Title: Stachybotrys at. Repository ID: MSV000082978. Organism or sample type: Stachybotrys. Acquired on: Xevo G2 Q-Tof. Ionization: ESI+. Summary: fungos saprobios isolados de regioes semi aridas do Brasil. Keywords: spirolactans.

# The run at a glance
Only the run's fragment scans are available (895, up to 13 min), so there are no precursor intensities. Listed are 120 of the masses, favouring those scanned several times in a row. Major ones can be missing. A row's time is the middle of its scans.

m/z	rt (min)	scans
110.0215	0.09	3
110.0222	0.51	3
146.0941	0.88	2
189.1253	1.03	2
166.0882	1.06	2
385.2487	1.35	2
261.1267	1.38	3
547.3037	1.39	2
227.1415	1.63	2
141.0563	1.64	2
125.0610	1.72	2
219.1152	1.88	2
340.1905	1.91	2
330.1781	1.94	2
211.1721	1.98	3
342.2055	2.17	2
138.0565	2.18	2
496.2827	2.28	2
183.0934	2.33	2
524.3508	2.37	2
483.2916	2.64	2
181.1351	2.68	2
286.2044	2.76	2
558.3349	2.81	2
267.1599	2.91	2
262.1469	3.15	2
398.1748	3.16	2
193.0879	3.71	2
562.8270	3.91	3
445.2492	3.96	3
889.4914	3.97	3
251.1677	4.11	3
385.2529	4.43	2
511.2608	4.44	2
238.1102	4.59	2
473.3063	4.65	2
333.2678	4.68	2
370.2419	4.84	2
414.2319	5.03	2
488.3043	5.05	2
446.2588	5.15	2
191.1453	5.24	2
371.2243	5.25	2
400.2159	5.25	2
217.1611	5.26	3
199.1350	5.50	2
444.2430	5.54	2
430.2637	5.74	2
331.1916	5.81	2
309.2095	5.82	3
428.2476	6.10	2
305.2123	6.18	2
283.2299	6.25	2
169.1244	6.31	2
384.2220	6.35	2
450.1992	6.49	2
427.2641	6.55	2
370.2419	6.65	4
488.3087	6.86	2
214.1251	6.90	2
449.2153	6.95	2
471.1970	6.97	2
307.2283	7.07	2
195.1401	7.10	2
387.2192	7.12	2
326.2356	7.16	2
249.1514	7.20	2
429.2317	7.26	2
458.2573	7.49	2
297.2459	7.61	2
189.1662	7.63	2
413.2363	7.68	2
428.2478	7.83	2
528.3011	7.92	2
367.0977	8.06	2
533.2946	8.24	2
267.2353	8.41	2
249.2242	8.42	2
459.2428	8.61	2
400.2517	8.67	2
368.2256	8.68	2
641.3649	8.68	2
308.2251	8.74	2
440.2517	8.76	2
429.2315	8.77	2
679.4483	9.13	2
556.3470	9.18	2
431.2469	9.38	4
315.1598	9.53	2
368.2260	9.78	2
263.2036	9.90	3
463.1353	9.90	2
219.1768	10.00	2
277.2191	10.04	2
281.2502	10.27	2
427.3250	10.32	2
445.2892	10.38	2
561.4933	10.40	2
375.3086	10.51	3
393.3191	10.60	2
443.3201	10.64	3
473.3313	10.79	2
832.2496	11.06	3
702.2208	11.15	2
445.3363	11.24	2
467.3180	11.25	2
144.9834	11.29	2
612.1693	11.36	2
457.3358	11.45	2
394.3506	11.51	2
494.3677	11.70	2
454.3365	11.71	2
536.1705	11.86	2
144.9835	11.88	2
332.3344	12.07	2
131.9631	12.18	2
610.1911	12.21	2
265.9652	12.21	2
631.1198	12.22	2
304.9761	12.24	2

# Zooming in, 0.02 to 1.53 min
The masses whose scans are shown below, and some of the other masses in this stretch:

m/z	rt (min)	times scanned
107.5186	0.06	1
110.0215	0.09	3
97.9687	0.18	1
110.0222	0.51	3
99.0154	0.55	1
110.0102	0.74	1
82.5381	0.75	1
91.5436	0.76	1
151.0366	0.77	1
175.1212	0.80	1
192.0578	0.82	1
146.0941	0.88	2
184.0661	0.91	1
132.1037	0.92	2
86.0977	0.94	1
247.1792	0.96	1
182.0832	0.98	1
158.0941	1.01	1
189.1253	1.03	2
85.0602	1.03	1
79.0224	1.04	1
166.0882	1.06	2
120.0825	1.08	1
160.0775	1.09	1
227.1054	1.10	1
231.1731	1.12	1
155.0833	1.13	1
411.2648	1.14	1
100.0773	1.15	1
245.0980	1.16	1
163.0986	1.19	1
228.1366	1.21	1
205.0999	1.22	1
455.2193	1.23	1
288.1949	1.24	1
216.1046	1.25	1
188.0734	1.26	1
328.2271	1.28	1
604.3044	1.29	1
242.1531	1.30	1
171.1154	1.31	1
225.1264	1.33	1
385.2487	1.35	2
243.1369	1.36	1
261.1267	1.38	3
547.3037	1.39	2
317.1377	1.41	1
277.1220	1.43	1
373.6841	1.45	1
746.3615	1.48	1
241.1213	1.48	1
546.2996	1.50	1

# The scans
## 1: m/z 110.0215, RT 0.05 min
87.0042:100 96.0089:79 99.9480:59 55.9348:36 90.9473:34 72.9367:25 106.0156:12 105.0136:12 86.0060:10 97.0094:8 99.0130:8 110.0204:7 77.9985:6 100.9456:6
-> No annotation.

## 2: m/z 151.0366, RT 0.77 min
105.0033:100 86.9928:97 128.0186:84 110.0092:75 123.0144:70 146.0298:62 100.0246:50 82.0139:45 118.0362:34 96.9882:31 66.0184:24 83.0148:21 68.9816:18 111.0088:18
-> Unknown.

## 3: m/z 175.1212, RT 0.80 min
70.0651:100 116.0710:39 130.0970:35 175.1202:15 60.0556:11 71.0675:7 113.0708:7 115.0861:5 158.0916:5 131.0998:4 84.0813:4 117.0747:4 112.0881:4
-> [M+H]+ of C6H14N4O2, probably Arginine, NC(N)=NCCCC(N)C(=O)O. Likely class: Carboxylic acids and derivatives.
Assigned peaks: 175.1202 C6H15N4O2+ precursor; 158.0916 C6H12N3O2+ (loss of NH3); 130.0970 C5H12N3O+ (loss of CH3NO); 116.0710 C5H10NO2+ (piece *CCCC(N)C(=O)O); 115.0861 C5H11N2O+ (loss of CH4N2O); 113.0708 C5H9N2O+ (loss of CH6N2O); 84.0813 C5H10N+ (loss of CH5N3O2); 70.0651 C4H8N+
Chance of each structure for C6H14N4O2 [M+H]+: Arginine, NC(N)=NCCCC(N)C(=O)O 0.83; not listed 0.17

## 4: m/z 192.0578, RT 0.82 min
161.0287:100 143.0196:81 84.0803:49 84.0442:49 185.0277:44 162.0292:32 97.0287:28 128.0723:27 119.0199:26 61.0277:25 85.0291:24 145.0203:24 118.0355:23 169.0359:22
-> Unknown.

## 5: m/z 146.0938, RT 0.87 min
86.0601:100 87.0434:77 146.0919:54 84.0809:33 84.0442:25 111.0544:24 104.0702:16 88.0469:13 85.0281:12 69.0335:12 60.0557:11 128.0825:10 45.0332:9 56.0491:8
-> C5H11N3O2, [M+H]+: 4-guanidinobutanoic acid or an isomer (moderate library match). N=C(N)NCCCC(=O)O.
Assigned peaks: 146.0919 C5H12N3O2+ precursor; 128.0825 C5H10N3O+ (loss of H2O); 111.0544 C5H7N2O+ (loss of H2O + NH3); 104.0702 C4H10NO2+ (loss of CH2N2); 87.0434 C4H7O2+ (loss of CH5N3); 86.0601 C4H8NO+ (loss of CH4N2O); 69.0335 C4H5O+ (loss of CH7N3O)

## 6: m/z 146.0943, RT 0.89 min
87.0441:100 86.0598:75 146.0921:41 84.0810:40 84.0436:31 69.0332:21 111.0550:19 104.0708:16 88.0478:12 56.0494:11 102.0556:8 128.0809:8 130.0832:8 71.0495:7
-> [M+H]+ of C5H11N3O2. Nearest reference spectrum 4-guanidinobutanoic acid, N=C(N)NCCCC(=O)O; the fit is partial, so an isomer is as likely.
Assigned peaks: 146.0921 C5H12N3O2+ precursor; 128.0809 C5H10N3O+ (loss of H2O); 111.0550 C5H7N2O+ (loss of H2O + NH3); 104.0708 C4H10NO2+ (loss of CH2N2); 87.0441 C4H7O2+ (loss of CH5N3); 86.0598 C4H8NO+ (loss of CH4N2O); 69.0332 C4H5O+ (loss of CH7N3O)

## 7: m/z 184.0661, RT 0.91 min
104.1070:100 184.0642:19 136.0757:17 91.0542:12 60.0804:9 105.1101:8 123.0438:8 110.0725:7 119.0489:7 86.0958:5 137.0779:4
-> Likely formula C5H13NO4S ([M+H]+, ion C5H14NO4S+).
Assigned peaks: 184.0642 C5H14NO4S+ precursor; 104.1070 C5H14NO+ (loss of SO3); 86.0958 C5H12N+ (loss of H2O4S); 60.0804 C3H10N+
Chance of each structure for C5H13NO4S [M+H]+: choline sulfate, C[N+](C)(C)CCOS(=O)(=O)[O-] 0.43; not listed 0.57

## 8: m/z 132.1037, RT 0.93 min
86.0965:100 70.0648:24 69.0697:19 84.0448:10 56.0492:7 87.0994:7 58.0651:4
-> The ion is C6H14NO2+.
Assigned peaks: 86.0965 C5H12N+ (loss of CH2O2); 84.0448 C4H6NO+; 70.0648 C4H8N+ (loss of C2H6O2); 69.0697 C5H9+ (loss of CH5NO2); 58.0651 C3H8N+ (loss of C3H6O2); 56.0492 C3H6N+ (loss of C3H8O2)

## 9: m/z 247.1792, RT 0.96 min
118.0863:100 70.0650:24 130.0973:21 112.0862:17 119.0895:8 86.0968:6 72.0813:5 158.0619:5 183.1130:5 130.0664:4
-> Candidate ion formulas, none certain: C10H23N4O3+ 0.09. Low-mass fragments fit 86.0968 C5H12N+, 72.0813 C4H10N+, 70.0650 C4H8N+. Commonly read as 70.0650 (proline immonium), though other structures fit.

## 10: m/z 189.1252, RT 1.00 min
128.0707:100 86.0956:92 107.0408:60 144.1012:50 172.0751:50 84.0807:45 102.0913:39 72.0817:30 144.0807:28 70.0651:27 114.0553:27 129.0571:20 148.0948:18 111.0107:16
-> Likely formula C8H16N2O3 ([M+H]+, ion C8H17N2O3+).
Assigned peaks: 144.1012 C7H14NO2+ (loss of CH3NO); 128.0707 C6H10NO2+ (loss of C2H7NO); 114.0553 C5H8NO2+ (loss of C3H9NO); 102.0913 C5H12NO+ (loss of C3H5NO2); 86.0956 C5H12N+; 84.0807 C5H10N+; 72.0817 C4H10N+; 70.0651 C4H8N+

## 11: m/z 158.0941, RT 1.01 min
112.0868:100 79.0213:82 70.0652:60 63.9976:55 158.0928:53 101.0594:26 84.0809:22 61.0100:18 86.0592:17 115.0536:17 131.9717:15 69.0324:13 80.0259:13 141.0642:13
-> Likely formula C6H11N3O2 ([M+H]+, ion C6H12N3O2+).
Assigned peaks: 158.0928 C6H12N3O2+ precursor; 112.0868 C5H10N3+ (loss of CH2O2); 101.0594 C5H9O2+ (loss of CH3N3); 86.0592 C4H8NO+ (loss of C2H4N2O); 84.0809 C5H10N+ (loss of CH2N2O2); 70.0652 C4H8N+ (loss of C2H4N2O2); 69.0324 C4H5O+ (loss of C2H7N3O)

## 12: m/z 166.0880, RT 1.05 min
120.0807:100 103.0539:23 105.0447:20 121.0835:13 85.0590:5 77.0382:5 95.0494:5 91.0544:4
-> Tentative: Phenylalanine (C9H11NO2, [M+H]+), NC(Cc1ccccc1)C(=O)O, or a close isomer.
Assigned peaks: 120.0807 C8H10N+ (loss of CH2O2); 103.0539 C8H7+ (loss of CH5NO2); 91.0544 C7H7+ (loss of C2H5NO2); 77.0382 C6H5+ (loss of C3H7NO2)

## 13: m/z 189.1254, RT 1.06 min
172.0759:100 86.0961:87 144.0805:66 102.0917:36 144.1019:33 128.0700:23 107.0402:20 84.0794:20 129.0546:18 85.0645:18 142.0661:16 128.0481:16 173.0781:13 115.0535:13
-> Best ion formula, uncertain: C8H17N2O3+.

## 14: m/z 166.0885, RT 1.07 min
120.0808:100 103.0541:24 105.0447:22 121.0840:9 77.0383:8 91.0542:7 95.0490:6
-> Best structure, with high confidence: Phenylalanine, NC(Cc1ccccc1)C(=O)O (C9H11NO2, [M+H]+).
Assigned peaks: 120.0808 C8H10N+ phenylalanine immonium; 103.0541 C8H7+ (loss of CH5NO2); 95.0490 C6H7O+ (loss of C3H5NO); 91.0542 C7H7+ benzyl/tropylium; 77.0383 C6H5+ phenyl
Chance of each structure for C9H11NO2 [M+H]+: Phenylalanine, NC(Cc1ccccc1)C(=O)O 0.93; not listed 0.07

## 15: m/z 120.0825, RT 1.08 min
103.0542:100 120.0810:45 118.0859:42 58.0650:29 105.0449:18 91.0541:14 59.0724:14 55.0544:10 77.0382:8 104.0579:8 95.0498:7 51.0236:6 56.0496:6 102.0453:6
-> The ion is C8H10N+. May be an in-source fragment.
Assigned peaks: 120.0810 C8H10N+ precursor; 103.0542 C8H7+ (loss of NH3); 91.0541 C7H7+ (loss of CH3N); 77.0382 C6H5+ (loss of C2H5N); 56.0496 C3H6N+ (loss of C5H4); 55.0544 C4H7+ (loss of C4H3N); 51.0236 C4H3+ (loss of C4H7N)

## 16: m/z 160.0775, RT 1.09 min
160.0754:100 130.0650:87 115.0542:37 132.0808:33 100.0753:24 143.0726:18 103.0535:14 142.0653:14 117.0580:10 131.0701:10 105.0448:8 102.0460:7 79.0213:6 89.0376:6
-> Tentatively quinolin-4-ylmethanol, OCc1ccnc2ccccc12 (C10H9NO, [M+H]+).
Assigned peaks: 160.0754 C10H10NO+ precursor; 143.0726 C10H9N+•; 142.0653 C10H8N+ (loss of H2O); 132.0808 C9H10N+ (loss of CO); 130.0650 C9H8N+ (loss of CH2O); 115.0542 C9H7+ (loss of CH3NO); 103.0535 C8H7+ (loss of C2H3NO); 89.0376 C7H5+ (loss of C3H5NO)
Chance of each structure for C10H9NO [M+H]+: quinolin-4-ylmethanol, OCc1ccnc2ccccc12 0.58; not listed 0.42

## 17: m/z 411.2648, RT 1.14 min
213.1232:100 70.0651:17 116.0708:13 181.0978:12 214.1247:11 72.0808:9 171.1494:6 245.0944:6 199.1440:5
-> Likely CC(C)C(N)C(=O)NC(C(=O)N1CCCC1C(=O)N1CCCC1C(=O)O)C(C)C or a close isomer (C20H34N4O5, [M+H]+).
Assigned peaks: 213.1232 C10H17N2O3+; 199.1440 C10H19N2O2+; 181.0978 C9H13N2O2+; 171.1494 C9H19N2O+; 116.0708 C5H10NO2+; 72.0808 C4H10N+; 70.0651 C4H8N+

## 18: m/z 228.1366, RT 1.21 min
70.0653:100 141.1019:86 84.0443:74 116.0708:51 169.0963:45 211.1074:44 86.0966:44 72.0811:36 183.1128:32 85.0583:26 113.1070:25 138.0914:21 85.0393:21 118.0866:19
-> Likely formula C10H17N3O3 ([M+H]+, ion C10H18N3O3+). Likely class: Carboxylic acids and derivatives.
Assigned peaks: 211.1074 C10H15N2O3+ (loss of NH3); 183.1128 C9H15N2O2+ (loss of CH3NO); 169.0963 C8H13N2O2+ (loss of C2H5NO); 141.1019 C7H13N2O+ (loss of C3H5NO2); 138.0914 C8H12NO+ (loss of C2H6N2O2); 118.0866 C5H12NO2+; 116.0708 C5H10NO2+; 113.1070 C6H13N2+; 86.0966 C5H12N+; 85.0393 C3H5N2O+; 84.0443 C4H6NO+; 72.0811 C4H10N+; 70.0653 C4H8N+
Chance of each structure for C10H17N3O3 [M+H]+: CC(C)CC1NC(=O)C(CC(N)=O)NC1=O 0.19; Cordycedipeptide A, CCC(C)C1NC(=O)C(CC(N)=O)NC1=O 0.11; not listed 0.70

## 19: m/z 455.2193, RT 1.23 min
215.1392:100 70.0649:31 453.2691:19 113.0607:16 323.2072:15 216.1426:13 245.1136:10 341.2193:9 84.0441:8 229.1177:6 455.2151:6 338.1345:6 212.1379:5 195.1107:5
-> Likely formula C20H30N4O8 ([M+H]+, ion C20H31N4O8+). This scan alone may not settle the call.
Assigned peaks: 455.2151 C20H31N4O8+ precursor; 338.1345 C15H20N3O6+; 245.1136 C10H17N2O5+; 229.1177 C10H17N2O4+; 215.1392 C10H19N2O3+; 212.1379 C10H18N3O2+; 84.0441 C4H6NO+; 70.0649 C4H8N+
Chance of each structure for C20H30N4O8 [M+H]+: CC(C)C(NC(=O)C1CCCN1C(=O)C(CCC(=O)O)NC(=O)C1CCC(=O)N1)C(=O)O (in silico) 0.16; not listed 0.84

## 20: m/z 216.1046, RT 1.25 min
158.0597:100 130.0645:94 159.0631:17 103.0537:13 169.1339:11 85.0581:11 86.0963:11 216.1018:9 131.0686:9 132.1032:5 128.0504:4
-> Likely formula C13H13NO2 ([M+H]+, ion C13H14NO2+).
Assigned peaks: 216.1018 C13H14NO2+ precursor; 158.0597 C10H8NO+ (loss of C3H6O); 130.0645 C9H8N+ (loss of C4H6O2); 103.0537 C8H7+

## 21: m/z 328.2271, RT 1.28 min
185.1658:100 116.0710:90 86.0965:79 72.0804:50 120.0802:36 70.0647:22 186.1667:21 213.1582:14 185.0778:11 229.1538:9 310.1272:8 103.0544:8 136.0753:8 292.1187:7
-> The ion is C16H30N3O4+.
Assigned peaks: 229.1538 C11H21N2O3+ (loss of C5H9NO); 213.1582 C11H21N2O2+; 185.0778 C7H11N3O3+•; 136.0753 C8H10NO+; 120.0802 C8H10N+; 116.0710 C5H10NO2+; 103.0544 C8H7+; 86.0965 C5H12N+; 72.0804 C4H10N+; 70.0647 C4H8N+

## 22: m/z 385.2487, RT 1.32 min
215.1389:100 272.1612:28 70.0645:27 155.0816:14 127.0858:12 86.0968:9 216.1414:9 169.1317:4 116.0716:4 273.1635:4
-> Likely formula C18H32N4O5 ([M+H]+, ion C18H33N4O5+).
Assigned peaks: 215.1389 C10H19N2O3+; 155.0816 C7H11N2O2+; 127.0858 C6H11N2O+; 86.0968 C5H12N+; 70.0645 C4H8N+
Chance of each structure for C18H32N4O5 [M+H]+: CCC(C)C(N)C(=O)NCC(=O)N1CCCC1C(=O)NC(C(=O)O)C(C)C (in silico) 0.11; CC(C)CC(N)C(=O)NCC(=O)N1CCCC1C(=O)NC(C(=O)O)C(C)C (in silico) 0.11; not listed 0.78

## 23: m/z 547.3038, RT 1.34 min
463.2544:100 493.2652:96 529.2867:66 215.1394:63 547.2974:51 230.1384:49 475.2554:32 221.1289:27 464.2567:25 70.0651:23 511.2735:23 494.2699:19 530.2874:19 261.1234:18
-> Likely formula C24H42N4O10 ([M+H]+, ion C24H43N4O10+).
Assigned peaks: 547.2974 C24H43N4O10+ precursor; 529.2867 C24H41N4O9+ (loss of H2O); 511.2735 C24H39N4O8+ (loss of 2 H2O); 493.2652 C24H37N4O7+ (loss of 3 H2O); 261.1234 C14H17N2O3+; 230.1384 C11H20NO4+; 221.1289 C12H17N2O2+; 215.1394 C10H19N2O3+; 70.0651 C4H8N+

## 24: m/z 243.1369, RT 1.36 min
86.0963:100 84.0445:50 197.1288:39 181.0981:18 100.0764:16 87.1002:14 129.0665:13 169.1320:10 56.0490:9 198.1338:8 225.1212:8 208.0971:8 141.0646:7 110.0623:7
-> Likely formula C11H18N2O4 ([M+H]+, ion C11H19N2O4+).
Assigned peaks: 208.0971 C11H14NO3+ (loss of H2O + NH3); 197.1288 C10H17N2O2+ (loss of CH2O2); 169.1320 C9H17N2O+ (loss of C2H2O3); 141.0646 C6H9N2O2+; 129.0665 C5H9N2O2+; 100.0764 C5H10NO+; 86.0963 C5H12N+; 84.0445 C4H6NO+; 56.0490 C3H6N+

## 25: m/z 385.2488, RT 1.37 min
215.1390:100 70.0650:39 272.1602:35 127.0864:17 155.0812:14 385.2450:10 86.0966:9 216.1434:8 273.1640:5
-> Likely formula C18H32N4O5 ([M+H]+, ion C18H33N4O5+).
Assigned peaks: 385.2450 C18H33N4O5+ precursor; 272.1602 C12H22N3O4+; 215.1390 C10H19N2O3+; 155.0812 C7H11N2O2+; 127.0864 C6H11N2O+; 86.0966 C5H12N+; 70.0650 C4H8N+
Chance of each structure for C18H32N4O5 [M+H]+: CCC(C)C(N)C(=O)NCC(=O)N1CCCC1C(=O)NC(C(=O)O)C(C)C (in silico) 0.11; CC(C)CC(N)C(=O)NCC(=O)N1CCCC1C(=O)NC(C(=O)O)C(C)C (in silico) 0.11; not listed 0.78

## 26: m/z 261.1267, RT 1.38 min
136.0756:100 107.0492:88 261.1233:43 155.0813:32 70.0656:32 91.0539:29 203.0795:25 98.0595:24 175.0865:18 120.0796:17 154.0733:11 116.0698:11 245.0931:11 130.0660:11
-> The ion is C14H17N2O3+. Likely class: Carboxylic acids and derivatives.
Assigned peaks: 261.1233 C14H17N2O3+ precursor; 245.0931 C13H13N2O3+ (loss of CH4); 175.0865 C10H11N2O+ (loss of C4H6O2); 155.0813 C7H11N2O2+; 154.0733 C7H10N2O2+•; 136.0756 C8H10NO+; 120.0796 C8H10N+; 116.0698 C5H10NO2+; 107.0492 C7H7O+; 98.0595 C5H8NO+; 91.0539 C7H7+; 70.0656 C4H8N+

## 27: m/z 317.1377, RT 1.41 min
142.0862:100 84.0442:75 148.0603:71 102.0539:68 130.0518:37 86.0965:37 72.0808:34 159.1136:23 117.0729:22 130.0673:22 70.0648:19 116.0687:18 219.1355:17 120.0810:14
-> Best ion formula, uncertain: C13H21N2O7+. Likely class: Carboxylic acids and derivatives.
Assigned peaks: 159.1136 C7H15N2O2+; 148.0603 C5H10NO4+; 142.0862 C7H12NO2+; 130.0518 C8H6N2+•; 120.0810 C8H10N+; 102.0539 C4H8NO2+; 86.0965 C5H12N+; 84.0442 C4H6NO+; 72.0808 C4H10N+; 70.0648 C4H8N+

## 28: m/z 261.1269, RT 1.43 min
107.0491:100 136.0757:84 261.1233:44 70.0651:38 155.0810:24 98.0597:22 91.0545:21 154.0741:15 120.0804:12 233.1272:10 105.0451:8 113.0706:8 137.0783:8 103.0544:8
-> The ion is C14H17N2O3+.
Assigned peaks: 261.1233 C14H17N2O3+ precursor; 233.1272 C13H17N2O2+ (loss of CO); 155.0810 C7H11N2O2+; 154.0741 C7H10N2O2+•; 136.0757 C8H10NO+; 120.0804 C8H10N+; 113.0706 C5H9N2O+; 107.0491 C7H7O+; 105.0451 C6H5N2+; 103.0544 C8H7+; 98.0597 C5H8NO+; 91.0545 C7H7+; 70.0651 C4H8N+

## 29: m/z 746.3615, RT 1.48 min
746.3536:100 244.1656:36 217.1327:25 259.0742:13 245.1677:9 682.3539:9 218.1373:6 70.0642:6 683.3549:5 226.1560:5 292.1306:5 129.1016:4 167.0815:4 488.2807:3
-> Likely formula C35H51N7O9S ([M+H]+, ion C35H52N7O9S+). Likely class: Polypeptides.
Assigned peaks: 746.3536 C35H52N7O9S+ precursor; 244.1656 C11H22N3O3+; 217.1327 C13H17N2O+; 167.0815 C8H11N2O2+; 129.1016 C6H13N2O+; 70.0642 C4H8N+
Chance of each structure for C35H51N7O9S [M+H]+: CS(=O)CCC(NC(=O)C1CCC(=O)N1)C(=O)N1CCCC1C(=O)NC(Cc1ccccc1)C(=O)N1CCCC1C(=O)NC(CCCCN)C(=O)O (in silico) 0.20; not listed 0.80

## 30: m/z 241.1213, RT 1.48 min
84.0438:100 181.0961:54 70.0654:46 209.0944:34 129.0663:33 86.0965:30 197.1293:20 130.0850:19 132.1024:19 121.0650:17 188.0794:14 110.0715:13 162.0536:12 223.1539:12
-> Likely formula C11H16N2O4 ([M+H]+, ion C11H17N2O4+).
Assigned peaks: 197.1293 C10H17N2O2+ (loss of CO2); 181.0961 C9H13N2O2+ (loss of C2H4O2); 162.0536 C9H8NO2+; 132.1024 C6H14NO2+; 130.0850 C6H12NO2+; 129.0663 C5H9N2O2+; 121.0650 C8H9O+; 86.0965 C5H12N+; 84.0438 C4H6NO+; 70.0654 C4H8N+

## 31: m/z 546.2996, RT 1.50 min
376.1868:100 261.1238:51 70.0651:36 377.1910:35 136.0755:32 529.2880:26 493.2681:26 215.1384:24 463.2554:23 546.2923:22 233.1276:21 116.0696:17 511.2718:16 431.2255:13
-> Best ion formula, uncertain: C27H40N5O7+.
Assigned peaks: 546.2923 C27H40N5O7+ precursor; 529.2880 C27H39N5O6+•; 493.2681 C27H35N5O4+•; 463.2554 C23H35N4O6+ (loss of C4H5NO); 431.2255 C22H31N4O5+; 376.1868 C19H26N3O5+; 261.1238 C14H17N2O3+; 233.1276 C13H17N2O2+; 215.1384 C10H19N2O3+; 136.0755 C8H10NO+; 116.0696 C5H10NO2+; 70.0651 C4H8N+
Chance of each structure for C27H39N5O7 [M+H]+: CC(N)C(=O)NC(C(=O)N1CCCC1C(=O)NC(Cc1ccc(O)cc1)C(=O)N1CCCC1C(=O)O)C(C)C 0.09; CCCC(NC(=O)C(C)N)C(=O)N1CCCC1C(=O)NC(Cc1ccc(O)cc1)C(=O)N1CCCC1C(=O)O (in silico) 0.05; not listed 0.86

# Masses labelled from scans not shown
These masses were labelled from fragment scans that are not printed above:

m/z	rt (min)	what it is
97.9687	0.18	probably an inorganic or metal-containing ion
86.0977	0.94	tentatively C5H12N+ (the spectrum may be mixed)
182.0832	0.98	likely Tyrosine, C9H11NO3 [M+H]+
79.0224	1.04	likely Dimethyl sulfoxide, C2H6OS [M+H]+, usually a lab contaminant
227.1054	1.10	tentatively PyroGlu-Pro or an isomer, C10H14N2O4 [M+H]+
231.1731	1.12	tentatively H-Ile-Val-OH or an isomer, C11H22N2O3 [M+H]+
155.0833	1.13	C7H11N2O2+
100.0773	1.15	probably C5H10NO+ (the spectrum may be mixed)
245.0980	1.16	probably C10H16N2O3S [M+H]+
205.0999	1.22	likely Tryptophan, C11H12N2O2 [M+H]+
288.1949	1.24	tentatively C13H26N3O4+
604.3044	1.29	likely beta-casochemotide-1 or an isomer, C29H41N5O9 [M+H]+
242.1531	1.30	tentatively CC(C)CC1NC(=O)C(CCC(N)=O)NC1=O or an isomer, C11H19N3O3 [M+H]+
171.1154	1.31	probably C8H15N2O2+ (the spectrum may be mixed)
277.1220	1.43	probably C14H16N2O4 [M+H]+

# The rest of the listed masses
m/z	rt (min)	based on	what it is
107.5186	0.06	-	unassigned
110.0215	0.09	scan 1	unassigned
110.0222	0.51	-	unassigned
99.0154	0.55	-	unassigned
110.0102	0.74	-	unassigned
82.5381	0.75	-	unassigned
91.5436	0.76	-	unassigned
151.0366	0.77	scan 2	unassigned
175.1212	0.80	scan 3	likely Arginine, C6H14N4O2 [M+H]+
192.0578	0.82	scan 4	unassigned
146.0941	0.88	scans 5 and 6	tentatively 4-guanidinobutanoic acid or an isomer, C5H11N3O2 [M+H]+
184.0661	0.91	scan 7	probably C5H13NO4S [M+H]+
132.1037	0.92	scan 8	C6H14NO2+
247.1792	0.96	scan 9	unassigned
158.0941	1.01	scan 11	probably C6H11N3O2 [M+H]+
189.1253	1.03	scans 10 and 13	probably C8H16N2O3 [M+H]+
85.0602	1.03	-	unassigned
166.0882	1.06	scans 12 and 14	Phenylalanine, C9H11NO2 [M+H]+
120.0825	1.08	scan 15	C8H10N+
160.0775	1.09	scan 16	tentatively quinolin-4-ylmethanol, C10H9NO [M+H]+
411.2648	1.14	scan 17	likely CC(C)C(N)C(=O)NC(C(=O)N1CCCC1C(=O)N1CCCC1C(=O)O)C(C)C or an isomer, C20H34N4O5 [M+H]+
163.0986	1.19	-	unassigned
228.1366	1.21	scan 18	probably C10H17N3O3 [M+H]+
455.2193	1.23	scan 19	probably C20H30N4O8 [M+H]+
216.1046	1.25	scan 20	probably C13H13NO2 [M+H]+
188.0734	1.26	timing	probably [M+H-NH3]+ of the molecule that gives 205.0999 (likely Tryptophan)
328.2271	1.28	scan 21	C16H30N3O4+
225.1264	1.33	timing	probably [M+H-NH3]+ of the molecule that gives 242.1531 (tentatively CC(C)CC1NC(=O)C(CCC(N)=O)NC1=O or an isomer)
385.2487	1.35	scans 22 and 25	probably C18H32N4O5 [M+H]+
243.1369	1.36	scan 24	probably C11H18N2O4 [M+H]+
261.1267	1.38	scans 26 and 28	C14H17N2O3+
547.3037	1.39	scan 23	probably C24H42N4O10 [M+H]+
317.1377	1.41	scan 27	tentatively C13H21N2O7+
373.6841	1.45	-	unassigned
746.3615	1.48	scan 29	probably C35H51N7O9S [M+H]+
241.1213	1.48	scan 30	probably C11H16N2O4 [M+H]+
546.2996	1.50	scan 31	tentatively C27H40N5O7+

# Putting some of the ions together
- At 1.22 min, 2 masses probably come from one molecule, likely Tryptophan (C11H12N2O2): 205.0999 [M+H]+ and 188.0734 [M+H-NH3]+.
- At 1.30 min, 2 masses probably come from one molecule, tentatively CC(C)CC1NC(=O)C(CCC(N)=O)NC1=O or an isomer (C11H19N3O3): 242.1531 [M+H]+ and 225.1264 [M+H-NH3]+.